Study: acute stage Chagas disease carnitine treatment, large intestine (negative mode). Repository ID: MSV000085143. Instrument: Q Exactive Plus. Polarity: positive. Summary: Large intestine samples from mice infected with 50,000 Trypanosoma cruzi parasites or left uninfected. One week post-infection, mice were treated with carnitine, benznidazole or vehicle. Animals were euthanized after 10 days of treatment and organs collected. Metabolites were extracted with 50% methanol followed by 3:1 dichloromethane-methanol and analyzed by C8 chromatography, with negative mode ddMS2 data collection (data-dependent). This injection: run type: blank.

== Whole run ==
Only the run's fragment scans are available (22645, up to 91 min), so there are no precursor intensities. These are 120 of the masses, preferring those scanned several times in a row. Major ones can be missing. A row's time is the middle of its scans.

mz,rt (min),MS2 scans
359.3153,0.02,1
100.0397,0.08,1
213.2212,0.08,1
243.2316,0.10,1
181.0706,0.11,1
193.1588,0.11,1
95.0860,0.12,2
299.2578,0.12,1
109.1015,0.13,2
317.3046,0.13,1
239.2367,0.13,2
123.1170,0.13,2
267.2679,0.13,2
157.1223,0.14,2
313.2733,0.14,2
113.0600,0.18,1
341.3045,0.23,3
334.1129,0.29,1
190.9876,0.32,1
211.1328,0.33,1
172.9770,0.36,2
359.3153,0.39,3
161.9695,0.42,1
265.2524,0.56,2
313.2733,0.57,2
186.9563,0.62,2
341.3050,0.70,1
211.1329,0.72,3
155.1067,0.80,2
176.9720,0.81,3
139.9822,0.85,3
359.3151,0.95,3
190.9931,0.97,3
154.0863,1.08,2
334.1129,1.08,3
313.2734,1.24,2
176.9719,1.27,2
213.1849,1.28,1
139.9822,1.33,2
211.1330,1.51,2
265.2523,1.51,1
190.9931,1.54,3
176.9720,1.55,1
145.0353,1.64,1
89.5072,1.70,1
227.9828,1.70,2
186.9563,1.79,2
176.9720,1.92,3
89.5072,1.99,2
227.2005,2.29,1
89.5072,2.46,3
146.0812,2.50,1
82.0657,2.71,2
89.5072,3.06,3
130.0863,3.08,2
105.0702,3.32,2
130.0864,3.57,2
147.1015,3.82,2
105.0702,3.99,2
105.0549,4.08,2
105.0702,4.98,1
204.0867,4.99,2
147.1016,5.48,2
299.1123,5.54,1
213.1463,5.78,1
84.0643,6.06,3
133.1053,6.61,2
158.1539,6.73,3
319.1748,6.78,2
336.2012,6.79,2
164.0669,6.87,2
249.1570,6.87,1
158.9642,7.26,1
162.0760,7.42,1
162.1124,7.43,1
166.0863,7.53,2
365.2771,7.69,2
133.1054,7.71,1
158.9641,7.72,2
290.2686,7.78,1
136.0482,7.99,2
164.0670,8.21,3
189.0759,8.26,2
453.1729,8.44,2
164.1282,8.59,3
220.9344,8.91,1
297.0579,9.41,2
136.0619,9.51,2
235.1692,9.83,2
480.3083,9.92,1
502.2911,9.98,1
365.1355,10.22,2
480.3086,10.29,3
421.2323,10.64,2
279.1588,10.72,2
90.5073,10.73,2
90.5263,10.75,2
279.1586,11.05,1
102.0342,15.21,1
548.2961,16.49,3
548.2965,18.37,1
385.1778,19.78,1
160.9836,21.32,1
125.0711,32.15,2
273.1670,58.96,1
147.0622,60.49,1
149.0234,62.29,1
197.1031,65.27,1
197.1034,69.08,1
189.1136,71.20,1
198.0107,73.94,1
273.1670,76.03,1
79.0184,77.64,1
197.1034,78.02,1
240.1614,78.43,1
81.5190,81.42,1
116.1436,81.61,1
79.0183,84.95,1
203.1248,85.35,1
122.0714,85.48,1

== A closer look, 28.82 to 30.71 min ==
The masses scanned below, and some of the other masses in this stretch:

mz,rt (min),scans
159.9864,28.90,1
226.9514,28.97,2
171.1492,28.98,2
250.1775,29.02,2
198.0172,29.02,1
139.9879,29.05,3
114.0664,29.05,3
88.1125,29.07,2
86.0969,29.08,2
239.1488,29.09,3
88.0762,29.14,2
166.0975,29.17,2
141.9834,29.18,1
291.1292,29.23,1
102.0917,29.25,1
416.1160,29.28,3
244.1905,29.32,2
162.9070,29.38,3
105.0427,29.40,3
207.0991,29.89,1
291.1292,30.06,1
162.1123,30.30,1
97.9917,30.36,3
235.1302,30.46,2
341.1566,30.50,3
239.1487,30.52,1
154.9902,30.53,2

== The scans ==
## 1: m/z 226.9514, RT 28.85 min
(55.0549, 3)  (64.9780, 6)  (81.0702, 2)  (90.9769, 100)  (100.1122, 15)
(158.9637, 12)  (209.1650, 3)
Likely salt cluster ion.

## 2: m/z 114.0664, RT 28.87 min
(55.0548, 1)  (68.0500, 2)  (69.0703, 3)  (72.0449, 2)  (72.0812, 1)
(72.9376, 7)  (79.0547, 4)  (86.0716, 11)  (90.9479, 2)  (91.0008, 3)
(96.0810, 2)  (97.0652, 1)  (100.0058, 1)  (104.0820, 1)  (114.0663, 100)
[M+H]+ of C4H7N3O; a weak lead is Creatinine, CN1CC(=O)NC1=N or something close to it.

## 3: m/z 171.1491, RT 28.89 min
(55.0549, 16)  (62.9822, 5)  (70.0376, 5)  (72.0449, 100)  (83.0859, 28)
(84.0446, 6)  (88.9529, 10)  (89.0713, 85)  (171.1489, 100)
Likely formula C9H18N2O ([M+H]+, ion C9H19N2O+).
Candidates for C9H18N2O [M+H]+, with the chance of each:
  3-Cyclohexyl-1,1-dimethylurea, CN(C)C(=O)NC1CCCCC1, p=0.35
  other, p=0.65
Peak formulas, by exact mass:
  171.1489 = C9H19N2O+ (precursor)
  89.0713 = C3H9N2O+ (loss of C6H10)
  84.0446 = C4H6NO+ (loss of C5H13N)
  83.0859 = C6H11+ (loss of C3H8N2O)
  72.0449 = C3H6NO+ (loss of C6H13N)
  55.0549 = C4H7+ (loss of C5H12N2O)

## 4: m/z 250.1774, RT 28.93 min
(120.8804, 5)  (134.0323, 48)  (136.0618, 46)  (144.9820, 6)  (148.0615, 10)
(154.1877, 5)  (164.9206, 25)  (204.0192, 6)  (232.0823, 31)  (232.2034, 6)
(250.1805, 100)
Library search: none. Formula: undetermined. Fragments with one fitting formula: 148.0615 C6H6N5+, 136.0618 C5H6N5+.

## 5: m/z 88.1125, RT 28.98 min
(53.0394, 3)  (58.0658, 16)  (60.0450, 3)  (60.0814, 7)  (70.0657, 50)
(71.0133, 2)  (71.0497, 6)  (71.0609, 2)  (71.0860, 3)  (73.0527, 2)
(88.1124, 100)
Likely formula C5H13N ([M+H]+, ion C5H14N+).

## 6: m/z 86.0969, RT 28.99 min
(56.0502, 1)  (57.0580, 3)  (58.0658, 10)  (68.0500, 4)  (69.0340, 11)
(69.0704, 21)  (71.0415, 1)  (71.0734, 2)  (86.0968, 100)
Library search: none. Formula: undetermined. Losses from the precursor: NH3 to 69.0704, C2H4 to 58.0658.

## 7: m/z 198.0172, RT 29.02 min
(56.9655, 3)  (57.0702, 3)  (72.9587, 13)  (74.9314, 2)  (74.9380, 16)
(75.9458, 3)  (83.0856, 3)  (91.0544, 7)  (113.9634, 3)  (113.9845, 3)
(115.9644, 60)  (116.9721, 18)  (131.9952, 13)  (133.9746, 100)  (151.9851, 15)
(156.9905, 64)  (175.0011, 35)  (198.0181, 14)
Likely inorganic or metal-containing ion.

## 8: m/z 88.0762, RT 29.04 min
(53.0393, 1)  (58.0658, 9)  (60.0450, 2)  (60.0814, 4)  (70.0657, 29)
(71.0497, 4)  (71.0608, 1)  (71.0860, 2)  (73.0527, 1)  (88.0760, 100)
Likely formula C4H9NO ([M+H]+, ion C4H10NO+).
Candidates for C4H9NO [M+H]+, with the chance of each:
  2-methylazetidin-2-ol, CC1(O)CCN1, p=0.07
  3-aminobut-3-en-2-ol, C=C(N)C(C)O, p=0.05
  1-imino-2-methylpropan-2-ol, CC(C)(O)C=N, p=0.03
  other, p=0.85
Peak formulas, by exact mass:
  88.0760 = C4H10NO+ (precursor)
  71.0497 = C4H7O+ (loss of NH3)
  70.0657 = C4H8N+ (loss of H2O)
  60.0814 = C3H10N+ (loss of CO)
  60.0450 = C2H6NO+ (loss of C2H4)
  58.0658 = C3H8N+ (loss of CH2O)
  53.0393 = C4H5+ (loss of H2O + NH3)

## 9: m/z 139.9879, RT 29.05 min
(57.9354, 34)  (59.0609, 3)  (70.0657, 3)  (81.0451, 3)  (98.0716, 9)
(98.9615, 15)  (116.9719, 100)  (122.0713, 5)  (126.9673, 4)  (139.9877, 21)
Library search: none. Formula: undetermined.

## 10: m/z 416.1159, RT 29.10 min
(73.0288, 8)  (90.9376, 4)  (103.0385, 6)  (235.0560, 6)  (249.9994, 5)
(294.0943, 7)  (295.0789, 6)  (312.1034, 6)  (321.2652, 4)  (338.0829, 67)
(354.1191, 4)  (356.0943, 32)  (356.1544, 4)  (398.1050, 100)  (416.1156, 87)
Likely formula C15H23NO11 ([M+Na]+, ion C15H23NNaO11+).
Candidates for C15H23NO11 [M+Na]+, with the chance of each:
  CC(=O)NC1C(O)CC(O)(C(=O)O)OC1C(OC(C)=O)C(O)COC(C)=O, p=0.13
  CC(=O)NC1C(O)CC(O)(C(=O)O)OC1C(O)C(COC(C)=O)OC(C)=O, p=0.08
  CC(=O)NC(C(O)CC(=O)C(=O)O)C(O)C(OC(C)=O)C(O)COC(C)=O, p=0.04
  CC(=O)NC1C(OC(C)=O)CC(O)(C(=O)O)OC1C(O)C(O)COC(C)=O (in silico), p=0.03
  other, p=0.72
Peak formulas, by exact mass:
  416.1156 = C15H23NNaO11+ (precursor)
  398.1050 = C15H21NNaO10+ (loss of H2O)
  356.0943 = C13H19NNaO9+ (loss of C2H4O2)
  295.0789 = C12H16NaO7+ (loss of C3H7NO4)
  294.0943 = C12H17NNaO6+ (loss of C3H6O5)
  103.0385 = C4H7O3+
  73.0288 = C3H5O2+

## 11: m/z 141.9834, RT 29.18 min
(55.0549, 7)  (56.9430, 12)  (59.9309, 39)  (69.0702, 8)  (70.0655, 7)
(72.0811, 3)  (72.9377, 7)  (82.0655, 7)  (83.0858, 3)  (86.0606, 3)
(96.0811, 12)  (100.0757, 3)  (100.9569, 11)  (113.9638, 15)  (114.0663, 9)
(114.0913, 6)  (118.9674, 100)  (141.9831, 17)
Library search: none. Formula: undetermined.

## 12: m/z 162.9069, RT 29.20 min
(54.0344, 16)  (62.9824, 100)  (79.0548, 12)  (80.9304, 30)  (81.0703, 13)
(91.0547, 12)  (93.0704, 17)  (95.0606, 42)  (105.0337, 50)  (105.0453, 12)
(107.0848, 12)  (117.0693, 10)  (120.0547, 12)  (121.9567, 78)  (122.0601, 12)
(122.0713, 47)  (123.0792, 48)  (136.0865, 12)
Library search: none. Formula: undetermined.

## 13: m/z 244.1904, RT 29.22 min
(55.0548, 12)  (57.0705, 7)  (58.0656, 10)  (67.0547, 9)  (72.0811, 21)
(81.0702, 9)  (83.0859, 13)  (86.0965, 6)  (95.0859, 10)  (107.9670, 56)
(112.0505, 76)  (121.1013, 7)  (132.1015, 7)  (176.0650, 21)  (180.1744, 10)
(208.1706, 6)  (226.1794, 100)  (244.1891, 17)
The ion is C13H26NO3+.

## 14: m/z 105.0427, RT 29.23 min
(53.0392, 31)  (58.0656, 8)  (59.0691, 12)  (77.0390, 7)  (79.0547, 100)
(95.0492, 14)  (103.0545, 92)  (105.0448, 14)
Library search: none. Formula: undetermined.

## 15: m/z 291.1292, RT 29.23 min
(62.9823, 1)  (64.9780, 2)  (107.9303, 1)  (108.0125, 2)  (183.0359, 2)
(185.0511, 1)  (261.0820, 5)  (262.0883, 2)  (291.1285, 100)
[M]+ of C20H20P, probably Ethyltriphenylphosphonium, CC[P+](c1ccccc1)(c1ccccc1)c1ccccc1.
Candidates for C20H20P [M]+, with the chance of each:
  Ethyltriphenylphosphonium, CC[P+](c1ccccc1)(c1ccccc1)c1ccccc1, p=0.89
  other, p=0.11
Peak formulas, by exact mass:
  291.1285 = C20H20P+ (precursor)
  261.0820 = C18H14P+ (loss of C2H6)
  185.0511 = C12H10P+ (loss of C8H10)
  183.0359 = C12H8P+ (loss of C8H12)
  108.0125 = C6H5P+•

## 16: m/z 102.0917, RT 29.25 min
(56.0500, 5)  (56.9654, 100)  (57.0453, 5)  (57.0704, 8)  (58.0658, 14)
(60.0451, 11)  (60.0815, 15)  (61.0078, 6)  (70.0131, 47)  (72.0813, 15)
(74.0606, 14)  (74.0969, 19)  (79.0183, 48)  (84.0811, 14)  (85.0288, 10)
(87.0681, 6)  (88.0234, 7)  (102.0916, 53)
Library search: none. Formula: undetermined. Losses from the precursor: CO to 74.0969, C2H4 to 74.0606, CH2O to 72.0813, C2H2O to 60.0815. Fragments with one fitting formula: 84.0811 C5H10N+, 74.0969 C4H12N+.

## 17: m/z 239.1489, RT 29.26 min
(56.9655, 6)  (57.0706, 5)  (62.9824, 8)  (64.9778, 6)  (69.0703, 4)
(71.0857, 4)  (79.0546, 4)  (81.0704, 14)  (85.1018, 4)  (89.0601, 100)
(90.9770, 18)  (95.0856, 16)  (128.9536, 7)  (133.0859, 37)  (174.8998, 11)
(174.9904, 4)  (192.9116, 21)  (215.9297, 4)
[M+H]+ of C10H22O6, probably pentaethylene glycol, OCCOCCOCCOCCOCCO. This scan alone may not settle the call.
Candidates for C10H22O6 [M+H]+, with the chance of each:
  pentaethylene glycol, OCCOCCOCCOCCOCCO, p=0.83
  other, p=0.17
Peak formulas, by exact mass:
  133.0859 = C6H13O3+ (piece *CCOCCOCCO)
  95.0856 = C7H11+
  89.0601 = C4H9O2+ (piece *CCOCCO)
  85.1018 = C6H13+ (loss of C4H10O6)
  81.0704 = C6H9+
  69.0703 = C5H9+
  57.0706 = C4H9+ (loss of C6H14O6)

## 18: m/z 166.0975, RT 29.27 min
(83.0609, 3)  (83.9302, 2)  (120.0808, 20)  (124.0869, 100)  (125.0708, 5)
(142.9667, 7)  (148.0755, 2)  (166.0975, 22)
Likely formula C8H11N3O ([M+H]+, ion C8H12N3O+).
Peak formulas, by exact mass:
  166.0975 = C8H12N3O+ (precursor)
  125.0708 = C6H9N2O+ (loss of C2H3N)
  124.0869 = C6H10N3+ (loss of C2H2O)

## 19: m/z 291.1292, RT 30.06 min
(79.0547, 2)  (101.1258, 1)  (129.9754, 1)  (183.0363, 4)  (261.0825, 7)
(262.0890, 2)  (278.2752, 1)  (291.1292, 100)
Ethyltriphenylphosphonium, CC[P+](c1ccccc1)(c1ccccc1)c1ccccc1; C20H20P, [M]+. No standard was run.
Candidates for C20H20P [M]+, with the chance of each:
  Ethyltriphenylphosphonium, CC[P+](c1ccccc1)(c1ccccc1)c1ccccc1, p=0.90
  other, p=0.10
Peak formulas, by exact mass:
  291.1292 = C20H20P+ (precursor)
  261.0825 = C18H14P+ (loss of C2H6)
  183.0363 = C12H8P+ (loss of C8H12)

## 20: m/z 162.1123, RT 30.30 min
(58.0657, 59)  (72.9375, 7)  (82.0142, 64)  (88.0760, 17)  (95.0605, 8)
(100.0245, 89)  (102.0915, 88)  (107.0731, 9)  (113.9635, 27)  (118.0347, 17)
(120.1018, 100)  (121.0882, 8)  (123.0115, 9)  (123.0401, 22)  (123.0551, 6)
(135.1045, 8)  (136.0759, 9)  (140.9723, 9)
The ion is C7H16NO3+.
Peak formulas, by exact mass:
  120.1018 = C5H14NO2+ (loss of C2H2O)
  102.0915 = C5H12NO+ (loss of C2H4O2)
  88.0760 = C4H10NO+ (loss of C3H6O2)
  58.0657 = C3H8N+ (loss of C4H8O3)

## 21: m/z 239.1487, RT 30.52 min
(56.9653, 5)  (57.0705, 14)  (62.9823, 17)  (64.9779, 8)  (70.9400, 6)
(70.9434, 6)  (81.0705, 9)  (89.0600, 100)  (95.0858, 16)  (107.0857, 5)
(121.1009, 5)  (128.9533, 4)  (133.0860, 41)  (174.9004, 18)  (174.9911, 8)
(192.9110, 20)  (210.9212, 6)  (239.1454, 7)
Likely formula C10H22O6 ([M+H]+, ion C10H23O6+).
Candidates for C10H22O6 [M+H]+, with the chance of each:
  pentaethylene glycol, OCCOCCOCCOCCOCCO, p=0.37
  other, p=0.63
Peak formulas, by exact mass:
  133.0860 = C6H13O3+ (loss of C4H10O3)
  121.1009 = C9H13+
  107.0857 = C8H11+
  95.0858 = C7H11+
  89.0600 = C4H9O2+ (loss of C6H14O4)
  81.0705 = C6H9+
  57.0705 = C4H9+ (loss of C6H14O6)

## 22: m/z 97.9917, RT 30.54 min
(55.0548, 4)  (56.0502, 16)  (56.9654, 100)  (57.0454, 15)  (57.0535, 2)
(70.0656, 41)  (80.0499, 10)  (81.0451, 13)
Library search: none. Formula: undetermined.

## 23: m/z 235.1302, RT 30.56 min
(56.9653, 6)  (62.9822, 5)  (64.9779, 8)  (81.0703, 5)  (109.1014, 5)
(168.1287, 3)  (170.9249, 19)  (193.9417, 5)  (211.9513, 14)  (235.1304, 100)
Tentative composition C12H20NaO3+.

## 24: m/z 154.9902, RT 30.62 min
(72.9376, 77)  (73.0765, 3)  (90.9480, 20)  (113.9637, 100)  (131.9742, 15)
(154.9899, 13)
Likely inorganic or metal-containing ion.

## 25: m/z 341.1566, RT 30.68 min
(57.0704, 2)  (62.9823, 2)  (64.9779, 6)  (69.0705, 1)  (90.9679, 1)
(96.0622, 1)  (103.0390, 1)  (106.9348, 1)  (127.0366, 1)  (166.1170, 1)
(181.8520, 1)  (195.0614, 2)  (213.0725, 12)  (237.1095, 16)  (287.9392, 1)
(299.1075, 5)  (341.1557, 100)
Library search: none. Formula: undetermined. Fragments with one fitting formula: 103.0390 C4H7O3+, 57.0704 C4H9+.

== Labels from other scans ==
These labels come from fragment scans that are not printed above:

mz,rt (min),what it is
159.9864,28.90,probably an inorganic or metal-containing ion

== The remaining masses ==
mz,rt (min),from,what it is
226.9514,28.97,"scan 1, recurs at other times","probably a salt cluster ion (perhaps background, or a peak's tail)"
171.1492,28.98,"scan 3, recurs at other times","probably C9H18N2O [M+H]+ (perhaps background, or a peak's tail)"
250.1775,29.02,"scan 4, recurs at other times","unknown (perhaps background, or a peak's tail)"
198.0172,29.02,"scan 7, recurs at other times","probably an inorganic or metal-containing ion (perhaps background, or a peak's tail)"
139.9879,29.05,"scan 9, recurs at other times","unknown (perhaps background, or a peak's tail)"
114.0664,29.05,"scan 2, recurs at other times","tentatively Creatinine or an isomer, C4H7N3O [M+H]+ (perhaps background, or a peak's tail)"
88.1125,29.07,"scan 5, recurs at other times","probably C5H13N [M+H]+ (perhaps background, or a peak's tail)"
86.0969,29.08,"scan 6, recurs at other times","unknown (perhaps background, or a peak's tail)"
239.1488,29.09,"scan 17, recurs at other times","likely pentaethylene glycol, C10H22O6 [M+H]+, usually a lab contaminant (perhaps background, or a peak's tail)"
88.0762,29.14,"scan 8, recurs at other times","probably C4H9NO [M+H]+ (perhaps background, or a peak's tail)"
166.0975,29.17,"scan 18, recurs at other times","probably C8H11N3O [M+H]+ (perhaps background, or a peak's tail)"
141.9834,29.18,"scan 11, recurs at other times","unknown (perhaps background, or a peak's tail)"
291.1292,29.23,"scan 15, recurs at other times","likely Ethyltriphenylphosphonium, C20H20P [M]+, usually a lab contaminant (perhaps background, or a peak's tail)"
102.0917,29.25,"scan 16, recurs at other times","unknown (perhaps background, or a peak's tail)"
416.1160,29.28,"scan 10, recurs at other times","probably C15H23NO11 [M+Na]+ (perhaps background, or a peak's tail)"
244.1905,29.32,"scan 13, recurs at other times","probably C13H26NO3+ (perhaps background, or a peak's tail)"
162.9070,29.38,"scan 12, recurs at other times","unknown (perhaps background, or a peak's tail)"
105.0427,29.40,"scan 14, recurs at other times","unknown (perhaps background, or a peak's tail)"
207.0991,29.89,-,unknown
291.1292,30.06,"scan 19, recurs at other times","Ethyltriphenylphosphonium, C20H20P [M]+, usually a lab contaminant (perhaps background, or a peak's tail)"
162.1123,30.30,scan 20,C7H16NO3+
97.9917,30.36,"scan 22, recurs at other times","unknown (perhaps background, or a peak's tail)"
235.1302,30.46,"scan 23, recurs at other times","tentatively C12H20NaO3+ (perhaps background, or a peak's tail)"
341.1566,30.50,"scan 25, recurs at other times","unknown (perhaps background, or a peak's tail)"
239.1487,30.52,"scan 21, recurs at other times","probably C10H22O6 [M+H]+ (perhaps background, or a peak's tail)"
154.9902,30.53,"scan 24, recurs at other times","probably an inorganic or metal-containing ion (perhaps background, or a peak's tail)"